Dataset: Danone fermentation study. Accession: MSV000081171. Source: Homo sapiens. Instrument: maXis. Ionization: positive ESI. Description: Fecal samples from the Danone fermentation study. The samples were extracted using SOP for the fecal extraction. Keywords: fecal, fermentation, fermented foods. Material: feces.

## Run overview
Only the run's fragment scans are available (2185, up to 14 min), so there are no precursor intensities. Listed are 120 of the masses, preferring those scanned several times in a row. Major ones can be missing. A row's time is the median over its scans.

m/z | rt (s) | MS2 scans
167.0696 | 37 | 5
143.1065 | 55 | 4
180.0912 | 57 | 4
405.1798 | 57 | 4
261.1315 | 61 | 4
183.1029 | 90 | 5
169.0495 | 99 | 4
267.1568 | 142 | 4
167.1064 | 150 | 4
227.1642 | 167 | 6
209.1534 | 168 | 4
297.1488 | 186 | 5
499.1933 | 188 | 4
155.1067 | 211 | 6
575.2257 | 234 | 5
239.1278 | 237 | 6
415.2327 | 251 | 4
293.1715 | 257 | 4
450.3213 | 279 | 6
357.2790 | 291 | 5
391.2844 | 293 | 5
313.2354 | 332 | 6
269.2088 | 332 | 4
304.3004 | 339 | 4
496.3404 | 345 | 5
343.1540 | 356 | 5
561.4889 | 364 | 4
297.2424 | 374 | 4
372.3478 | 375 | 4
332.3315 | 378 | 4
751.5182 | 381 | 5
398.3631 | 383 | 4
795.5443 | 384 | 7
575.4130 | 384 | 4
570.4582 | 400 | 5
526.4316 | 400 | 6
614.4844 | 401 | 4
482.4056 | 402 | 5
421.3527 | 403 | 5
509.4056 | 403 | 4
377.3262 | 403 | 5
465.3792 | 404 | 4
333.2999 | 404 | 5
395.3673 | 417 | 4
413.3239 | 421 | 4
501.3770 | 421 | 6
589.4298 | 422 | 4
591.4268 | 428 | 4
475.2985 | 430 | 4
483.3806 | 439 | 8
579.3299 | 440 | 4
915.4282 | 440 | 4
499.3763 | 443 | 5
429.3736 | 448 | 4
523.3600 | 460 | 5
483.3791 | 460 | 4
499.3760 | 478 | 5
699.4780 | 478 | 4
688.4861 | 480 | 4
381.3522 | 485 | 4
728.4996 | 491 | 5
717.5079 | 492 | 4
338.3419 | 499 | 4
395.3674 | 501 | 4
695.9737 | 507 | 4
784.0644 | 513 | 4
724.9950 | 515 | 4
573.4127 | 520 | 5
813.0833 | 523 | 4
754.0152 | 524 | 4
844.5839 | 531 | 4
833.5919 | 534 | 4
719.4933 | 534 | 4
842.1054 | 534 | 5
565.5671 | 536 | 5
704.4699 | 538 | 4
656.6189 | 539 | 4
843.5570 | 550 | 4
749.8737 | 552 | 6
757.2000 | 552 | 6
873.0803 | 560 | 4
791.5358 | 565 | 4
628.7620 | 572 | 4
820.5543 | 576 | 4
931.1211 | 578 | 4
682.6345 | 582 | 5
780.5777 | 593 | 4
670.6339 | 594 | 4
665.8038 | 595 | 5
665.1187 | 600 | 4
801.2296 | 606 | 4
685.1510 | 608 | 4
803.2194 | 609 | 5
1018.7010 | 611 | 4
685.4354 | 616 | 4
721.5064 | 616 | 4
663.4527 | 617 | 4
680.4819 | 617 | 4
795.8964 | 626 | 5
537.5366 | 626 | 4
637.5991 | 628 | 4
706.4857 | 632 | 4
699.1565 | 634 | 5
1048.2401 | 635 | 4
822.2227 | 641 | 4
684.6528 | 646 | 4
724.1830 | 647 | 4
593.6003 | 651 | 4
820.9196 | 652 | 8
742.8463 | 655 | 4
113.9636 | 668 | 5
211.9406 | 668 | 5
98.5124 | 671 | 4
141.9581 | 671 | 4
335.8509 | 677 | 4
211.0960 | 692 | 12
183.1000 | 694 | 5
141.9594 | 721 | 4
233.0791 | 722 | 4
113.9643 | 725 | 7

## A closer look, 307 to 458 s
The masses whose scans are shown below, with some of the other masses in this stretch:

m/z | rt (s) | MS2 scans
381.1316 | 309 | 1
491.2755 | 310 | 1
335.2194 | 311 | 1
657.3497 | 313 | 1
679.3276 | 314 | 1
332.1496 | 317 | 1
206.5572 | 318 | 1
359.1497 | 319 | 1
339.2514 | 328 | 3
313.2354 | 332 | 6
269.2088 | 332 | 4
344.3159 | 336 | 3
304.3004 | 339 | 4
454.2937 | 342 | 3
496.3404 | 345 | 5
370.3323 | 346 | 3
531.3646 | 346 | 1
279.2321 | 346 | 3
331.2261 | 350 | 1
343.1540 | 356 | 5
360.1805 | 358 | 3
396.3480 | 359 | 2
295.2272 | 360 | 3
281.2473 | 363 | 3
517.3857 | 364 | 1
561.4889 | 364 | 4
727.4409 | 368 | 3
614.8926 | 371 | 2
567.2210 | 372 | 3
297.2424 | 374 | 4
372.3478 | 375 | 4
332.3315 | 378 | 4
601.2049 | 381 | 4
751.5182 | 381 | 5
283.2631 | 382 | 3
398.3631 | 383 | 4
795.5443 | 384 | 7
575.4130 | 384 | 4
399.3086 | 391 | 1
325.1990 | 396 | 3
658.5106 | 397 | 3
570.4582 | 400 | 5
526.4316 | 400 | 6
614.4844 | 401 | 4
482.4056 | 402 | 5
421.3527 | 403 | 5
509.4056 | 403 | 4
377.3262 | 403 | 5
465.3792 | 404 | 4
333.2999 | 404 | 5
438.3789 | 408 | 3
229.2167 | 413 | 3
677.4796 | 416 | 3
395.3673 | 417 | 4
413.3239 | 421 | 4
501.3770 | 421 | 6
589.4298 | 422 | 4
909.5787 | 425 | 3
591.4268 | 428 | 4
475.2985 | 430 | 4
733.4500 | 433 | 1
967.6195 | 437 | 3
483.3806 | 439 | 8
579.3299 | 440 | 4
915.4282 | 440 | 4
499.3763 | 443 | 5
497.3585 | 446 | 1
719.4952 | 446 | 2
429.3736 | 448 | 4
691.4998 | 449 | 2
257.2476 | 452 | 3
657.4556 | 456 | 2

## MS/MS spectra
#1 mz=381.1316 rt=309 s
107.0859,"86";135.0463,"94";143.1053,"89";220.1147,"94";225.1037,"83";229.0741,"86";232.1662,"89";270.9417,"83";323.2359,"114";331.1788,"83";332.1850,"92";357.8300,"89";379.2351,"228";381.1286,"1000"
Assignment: Best ion formula, uncertain: C20H22NaO6+. This scan alone may not settle the call.

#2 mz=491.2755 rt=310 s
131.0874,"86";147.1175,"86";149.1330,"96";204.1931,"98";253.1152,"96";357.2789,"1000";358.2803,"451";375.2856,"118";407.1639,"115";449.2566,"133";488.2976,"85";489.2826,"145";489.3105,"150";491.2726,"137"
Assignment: By mass alone: 149.1330 C11H17+, 147.1175 C11H15+.

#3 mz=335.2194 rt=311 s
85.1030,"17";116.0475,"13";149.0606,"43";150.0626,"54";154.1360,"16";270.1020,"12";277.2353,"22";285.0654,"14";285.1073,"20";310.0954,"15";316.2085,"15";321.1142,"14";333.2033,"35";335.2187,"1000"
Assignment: Best ion formula, uncertain: C18H32NaO4+.

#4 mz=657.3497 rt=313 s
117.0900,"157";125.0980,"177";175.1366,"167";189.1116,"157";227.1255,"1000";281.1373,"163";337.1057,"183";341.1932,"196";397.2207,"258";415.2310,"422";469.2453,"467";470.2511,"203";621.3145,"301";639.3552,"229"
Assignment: Best ion formula, uncertain: C33H53O13+. This scan alone may not settle the call.

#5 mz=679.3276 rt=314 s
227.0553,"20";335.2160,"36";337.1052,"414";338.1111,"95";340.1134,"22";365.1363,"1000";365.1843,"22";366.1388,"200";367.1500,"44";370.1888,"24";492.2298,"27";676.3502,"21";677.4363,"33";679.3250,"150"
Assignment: Best ion formula, uncertain: C33H52NaO13+. This ion alone may not settle the call.
Annotated peaks:
679.3250 = precursor
367.1500 = C20H24NaO5+

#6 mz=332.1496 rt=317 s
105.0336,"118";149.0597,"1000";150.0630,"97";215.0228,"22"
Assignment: [M+NH4]+ of C18H18O5; probably Diethylene glycol dibenzoate, O=C(OCCOCCOC(=O)c1ccccc1)c1ccccc1 or a near isomer. Class: Benzene and substituted derivatives.
Structure candidates for C18H18O5 [M+NH4]+, most likely first:
Diethylene glycol dibenzoate, O=C(OCCOCCOC(=O)c1ccccc1)c1ccccc1 (49%)
other (51%)
Annotated peaks:
149.0597 = C9H9O2+
105.0336 = C7H5O+

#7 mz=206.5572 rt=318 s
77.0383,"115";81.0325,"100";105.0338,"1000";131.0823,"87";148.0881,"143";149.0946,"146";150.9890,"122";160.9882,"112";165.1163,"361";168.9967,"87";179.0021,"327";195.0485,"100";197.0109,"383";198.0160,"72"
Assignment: Unknown.

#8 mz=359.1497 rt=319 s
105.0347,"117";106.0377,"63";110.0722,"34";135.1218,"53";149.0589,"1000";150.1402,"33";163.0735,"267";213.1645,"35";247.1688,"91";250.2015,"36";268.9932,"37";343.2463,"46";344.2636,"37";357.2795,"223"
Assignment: Tentatively Triethylene glycol dibenzoate, O=C(OCCOCCOCCOC(=O)c1ccccc1)c1ccccc1 (C20H22O6, [M+H]+).
Structure candidates for C20H22O6 [M+H]+, most likely first:
Triethylene glycol dibenzoate, O=C(OCCOCCOCCOC(=O)c1ccccc1)c1ccccc1 (60%)
other (40%)
Annotated peaks:
149.0589 = C9H9O2+

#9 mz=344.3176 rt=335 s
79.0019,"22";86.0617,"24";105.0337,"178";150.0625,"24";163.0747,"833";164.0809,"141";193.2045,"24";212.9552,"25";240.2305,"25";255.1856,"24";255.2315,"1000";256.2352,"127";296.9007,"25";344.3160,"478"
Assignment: Tentative formulas, best first: C20H42NO3+ 0.48.

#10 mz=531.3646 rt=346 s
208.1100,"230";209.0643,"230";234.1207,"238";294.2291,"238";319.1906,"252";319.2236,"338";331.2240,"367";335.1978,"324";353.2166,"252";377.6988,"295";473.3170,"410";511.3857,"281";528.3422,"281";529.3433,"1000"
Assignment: Unknown.

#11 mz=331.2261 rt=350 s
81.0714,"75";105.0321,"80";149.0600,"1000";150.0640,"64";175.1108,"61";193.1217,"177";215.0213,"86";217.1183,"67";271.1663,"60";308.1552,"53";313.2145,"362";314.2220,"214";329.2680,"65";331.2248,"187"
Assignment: Composition C21H31O3+; not identified further.
Annotated peaks:
331.2248 = precursor
314.2220 = C21H30O2+•
313.2145 = C21H29O2+
193.1217 = C12H17O2+
175.1108 = C12H15O+
149.0600 = C9H9O2+

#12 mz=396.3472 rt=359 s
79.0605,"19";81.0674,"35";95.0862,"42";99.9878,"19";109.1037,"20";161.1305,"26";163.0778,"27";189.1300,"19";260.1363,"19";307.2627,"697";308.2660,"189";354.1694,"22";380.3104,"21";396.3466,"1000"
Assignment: Best ion formula, uncertain: C24H46NO3+.
Structure candidates for C24H46NO3 [M]+, most likely first:
CCCCCC=CCC=CCCCCCCCC(=O)OCC[N+](C)(C)CCO (in silico) (16%)
other (84%)
Annotated peaks:
396.3466 = precursor
307.2627 = C20H35O2+
95.0862 = C7H11+

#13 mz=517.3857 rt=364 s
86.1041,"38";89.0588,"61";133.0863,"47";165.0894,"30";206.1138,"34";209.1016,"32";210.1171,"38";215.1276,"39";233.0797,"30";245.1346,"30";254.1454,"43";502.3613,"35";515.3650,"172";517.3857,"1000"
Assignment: By mass alone: 133.0863 C6H13O3+, 89.0588 C4H9O2+. Possible markers: 133.0863 (polyethylene glycol unit), 89.0588 (polyethylene glycol unit).

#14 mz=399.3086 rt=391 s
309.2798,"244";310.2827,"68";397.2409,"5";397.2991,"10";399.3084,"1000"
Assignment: Likely formula C21H44O5 ([M+Na]+, ion C21H44NaO5+). Class: Organooxygen compounds. This ion alone may not settle the call.
Annotated peaks:
399.3084 = precursor
309.2798 = C20H37O2+

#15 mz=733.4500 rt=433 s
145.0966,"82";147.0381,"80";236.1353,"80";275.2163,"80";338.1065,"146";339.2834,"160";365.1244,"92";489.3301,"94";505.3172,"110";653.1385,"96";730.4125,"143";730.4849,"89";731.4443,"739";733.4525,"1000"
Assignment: By mass alone: 145.0966 C6H13N2O2+.

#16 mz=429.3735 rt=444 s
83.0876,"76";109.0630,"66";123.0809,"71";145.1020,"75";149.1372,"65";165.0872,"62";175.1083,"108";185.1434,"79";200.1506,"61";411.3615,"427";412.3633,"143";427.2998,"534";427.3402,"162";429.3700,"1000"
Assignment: Best ion formula, uncertain: C29H49O2+.

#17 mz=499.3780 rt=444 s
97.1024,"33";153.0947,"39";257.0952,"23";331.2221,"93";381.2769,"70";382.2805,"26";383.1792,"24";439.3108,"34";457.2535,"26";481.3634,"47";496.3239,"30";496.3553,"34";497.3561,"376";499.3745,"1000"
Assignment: Composition C32H51O4+; not identified further. This scan alone may not settle the call.

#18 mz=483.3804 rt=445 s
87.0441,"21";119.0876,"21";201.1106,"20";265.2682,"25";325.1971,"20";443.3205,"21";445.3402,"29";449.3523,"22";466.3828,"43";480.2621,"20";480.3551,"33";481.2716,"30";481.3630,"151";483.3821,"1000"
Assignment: Best ion formula, uncertain: C32H51O3+. This scan alone may not settle the call.

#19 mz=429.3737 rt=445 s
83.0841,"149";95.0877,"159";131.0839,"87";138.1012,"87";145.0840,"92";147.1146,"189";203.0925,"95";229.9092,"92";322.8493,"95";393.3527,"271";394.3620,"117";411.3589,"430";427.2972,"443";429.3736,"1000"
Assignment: Best ion formula, uncertain: C29H49O2+.

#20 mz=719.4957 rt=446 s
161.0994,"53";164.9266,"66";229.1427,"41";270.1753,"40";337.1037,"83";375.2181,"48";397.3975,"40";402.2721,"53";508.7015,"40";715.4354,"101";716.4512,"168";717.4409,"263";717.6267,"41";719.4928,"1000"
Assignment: Best ion formula, uncertain: C36H72NaO12+. This ion alone may not settle the call.

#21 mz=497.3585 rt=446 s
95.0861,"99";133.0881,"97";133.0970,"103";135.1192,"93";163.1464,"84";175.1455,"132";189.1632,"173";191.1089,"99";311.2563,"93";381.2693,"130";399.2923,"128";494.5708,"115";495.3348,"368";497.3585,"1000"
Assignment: By mass alone: 133.0970 C5H13N2O2+, 95.0861 C7H11+.

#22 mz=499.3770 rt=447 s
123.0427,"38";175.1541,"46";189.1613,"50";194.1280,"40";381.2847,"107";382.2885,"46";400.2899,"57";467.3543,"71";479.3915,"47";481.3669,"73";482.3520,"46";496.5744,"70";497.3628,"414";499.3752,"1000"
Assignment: Best ion formula, uncertain: C30H52NaO4+. This scan alone may not settle the call.

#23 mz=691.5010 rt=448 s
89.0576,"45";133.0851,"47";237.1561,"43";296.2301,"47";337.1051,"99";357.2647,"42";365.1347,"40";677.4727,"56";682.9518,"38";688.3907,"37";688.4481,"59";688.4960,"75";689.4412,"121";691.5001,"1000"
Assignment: Not annotated.

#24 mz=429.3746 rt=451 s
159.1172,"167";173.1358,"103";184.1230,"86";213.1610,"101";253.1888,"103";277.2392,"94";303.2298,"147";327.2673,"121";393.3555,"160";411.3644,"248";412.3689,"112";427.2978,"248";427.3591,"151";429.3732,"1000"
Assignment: Composition C29H49O2+; not identified further. This scan alone may not settle the call.

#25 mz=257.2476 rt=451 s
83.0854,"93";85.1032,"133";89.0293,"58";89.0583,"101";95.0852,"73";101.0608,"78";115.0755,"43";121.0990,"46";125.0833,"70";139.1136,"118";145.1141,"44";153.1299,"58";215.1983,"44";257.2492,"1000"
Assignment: By mass alone: 115.0755 C6H11O2+, 83.0854 C6H11+.

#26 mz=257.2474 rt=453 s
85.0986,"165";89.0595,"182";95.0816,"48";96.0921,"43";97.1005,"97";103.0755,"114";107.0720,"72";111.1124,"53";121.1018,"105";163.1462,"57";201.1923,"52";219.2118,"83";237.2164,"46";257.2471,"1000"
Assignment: Composition C16H33O2+; not identified further.

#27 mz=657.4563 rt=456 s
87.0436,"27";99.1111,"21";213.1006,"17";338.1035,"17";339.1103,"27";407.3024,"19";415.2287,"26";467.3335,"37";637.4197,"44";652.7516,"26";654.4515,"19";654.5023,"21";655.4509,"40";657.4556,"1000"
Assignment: Best ion formula, uncertain: C34H66NaO10+. This ion alone may not settle the call.

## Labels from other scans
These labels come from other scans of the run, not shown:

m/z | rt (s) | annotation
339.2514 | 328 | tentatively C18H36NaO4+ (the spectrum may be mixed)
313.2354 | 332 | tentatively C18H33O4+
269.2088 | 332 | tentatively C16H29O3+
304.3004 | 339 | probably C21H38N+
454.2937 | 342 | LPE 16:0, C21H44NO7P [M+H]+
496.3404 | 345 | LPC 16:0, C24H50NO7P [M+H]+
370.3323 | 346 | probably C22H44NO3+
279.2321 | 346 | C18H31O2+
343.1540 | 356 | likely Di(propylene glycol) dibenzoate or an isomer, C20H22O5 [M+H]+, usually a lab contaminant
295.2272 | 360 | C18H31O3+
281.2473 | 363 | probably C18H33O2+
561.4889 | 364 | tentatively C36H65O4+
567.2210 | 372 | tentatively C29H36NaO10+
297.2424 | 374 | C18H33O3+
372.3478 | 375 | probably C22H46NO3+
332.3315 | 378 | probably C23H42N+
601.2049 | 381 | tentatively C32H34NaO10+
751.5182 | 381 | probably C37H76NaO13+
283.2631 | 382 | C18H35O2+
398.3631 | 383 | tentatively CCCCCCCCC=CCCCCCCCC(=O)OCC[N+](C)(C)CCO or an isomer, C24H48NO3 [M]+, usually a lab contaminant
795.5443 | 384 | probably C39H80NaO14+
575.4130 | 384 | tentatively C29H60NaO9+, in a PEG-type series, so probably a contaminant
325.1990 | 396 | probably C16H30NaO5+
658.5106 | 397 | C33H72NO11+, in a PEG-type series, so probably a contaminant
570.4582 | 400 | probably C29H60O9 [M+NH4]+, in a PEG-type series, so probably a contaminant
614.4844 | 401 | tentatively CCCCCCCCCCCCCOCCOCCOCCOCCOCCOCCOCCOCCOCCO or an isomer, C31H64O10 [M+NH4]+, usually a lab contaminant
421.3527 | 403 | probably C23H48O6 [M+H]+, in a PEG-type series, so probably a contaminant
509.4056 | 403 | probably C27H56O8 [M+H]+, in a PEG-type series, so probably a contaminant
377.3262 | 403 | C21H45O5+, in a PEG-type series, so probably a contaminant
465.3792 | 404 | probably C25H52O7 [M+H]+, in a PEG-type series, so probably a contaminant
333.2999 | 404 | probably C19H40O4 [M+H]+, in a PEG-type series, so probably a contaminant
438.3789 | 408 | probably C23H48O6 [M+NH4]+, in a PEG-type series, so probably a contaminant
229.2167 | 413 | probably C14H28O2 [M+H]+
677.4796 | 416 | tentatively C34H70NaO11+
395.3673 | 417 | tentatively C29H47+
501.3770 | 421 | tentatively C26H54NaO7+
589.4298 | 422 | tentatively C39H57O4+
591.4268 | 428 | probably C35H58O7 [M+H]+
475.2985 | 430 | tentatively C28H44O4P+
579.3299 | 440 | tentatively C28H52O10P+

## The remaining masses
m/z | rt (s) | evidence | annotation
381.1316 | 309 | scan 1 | tentatively C20H22NaO6+
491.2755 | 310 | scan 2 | not assigned
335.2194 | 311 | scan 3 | tentatively C18H32NaO4+
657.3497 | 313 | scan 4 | tentatively C33H53O13+
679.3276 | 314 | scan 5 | tentatively C33H52NaO13+
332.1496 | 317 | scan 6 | likely Diethylene glycol dibenzoate or an isomer, C18H18O5 [M+NH4]+, usually a lab contaminant
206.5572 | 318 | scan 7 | not assigned
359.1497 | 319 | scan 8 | tentatively Triethylene glycol dibenzoate, C20H22O6 [M+H]+, usually a lab contaminant
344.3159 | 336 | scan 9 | not assigned
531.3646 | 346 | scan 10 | not assigned
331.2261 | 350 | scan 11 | C21H31O3+
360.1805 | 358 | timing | probably [M+NH4]+ of the molecule that gives 343.1540 (likely Di(propylene glycol) dibenzoate or an isomer), usually a lab contaminant
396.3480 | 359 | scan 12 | tentatively C24H46NO3+
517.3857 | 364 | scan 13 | not assigned
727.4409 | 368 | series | likely a PEG-type polymer or detergent, one of a series 44.026 Da apart in neutral mass
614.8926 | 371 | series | likely a PEG-type polymer or detergent, one of a series 44.026 Da apart in neutral mass
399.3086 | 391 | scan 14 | probably C21H44O5 [M+Na]+, in a PEG-type series, so probably a contaminant
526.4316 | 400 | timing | probably [M+NH4]+ of the molecule that gives 509.4056 (C27H56O8), in a PEG-type series, so probably a contaminant
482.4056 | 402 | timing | probably [M+NH4]+ of the molecule that gives 465.3792 (C25H52O7), in a PEG-type series, so probably a contaminant
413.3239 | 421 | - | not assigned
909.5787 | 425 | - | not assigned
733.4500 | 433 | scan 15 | not assigned
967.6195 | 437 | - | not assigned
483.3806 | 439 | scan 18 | tentatively C32H51O3+
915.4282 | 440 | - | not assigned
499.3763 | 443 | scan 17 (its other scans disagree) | probably C32H51O4+
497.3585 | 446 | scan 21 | not assigned
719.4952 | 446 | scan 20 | tentatively C36H72NaO12+
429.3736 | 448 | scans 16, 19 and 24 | tentatively C29H49O2+
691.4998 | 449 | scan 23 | not assigned
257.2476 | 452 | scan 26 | probably C16H33O2+
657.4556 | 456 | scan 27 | tentatively C34H66NaO10+

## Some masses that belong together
- At 356 s, 2 masses probably come from one molecule, likely Di(propylene glycol) dibenzoate or an isomer (C20H22O5), usually a lab contaminant: 343.1540 [M+H]+ and 360.1805 [M+NH4]+.
- At 403 s, 2 masses probably come from one molecule, C27H56O8, in a PEG-type series, so probably a contaminant: 509.4056 [M+H]+ and 526.4316 [M+NH4]+.
- At 404 s, 2 masses probably come from one molecule, C25H52O7, in a PEG-type series, so probably a contaminant: 465.3792 [M+H]+ and 482.4056 [M+NH4]+.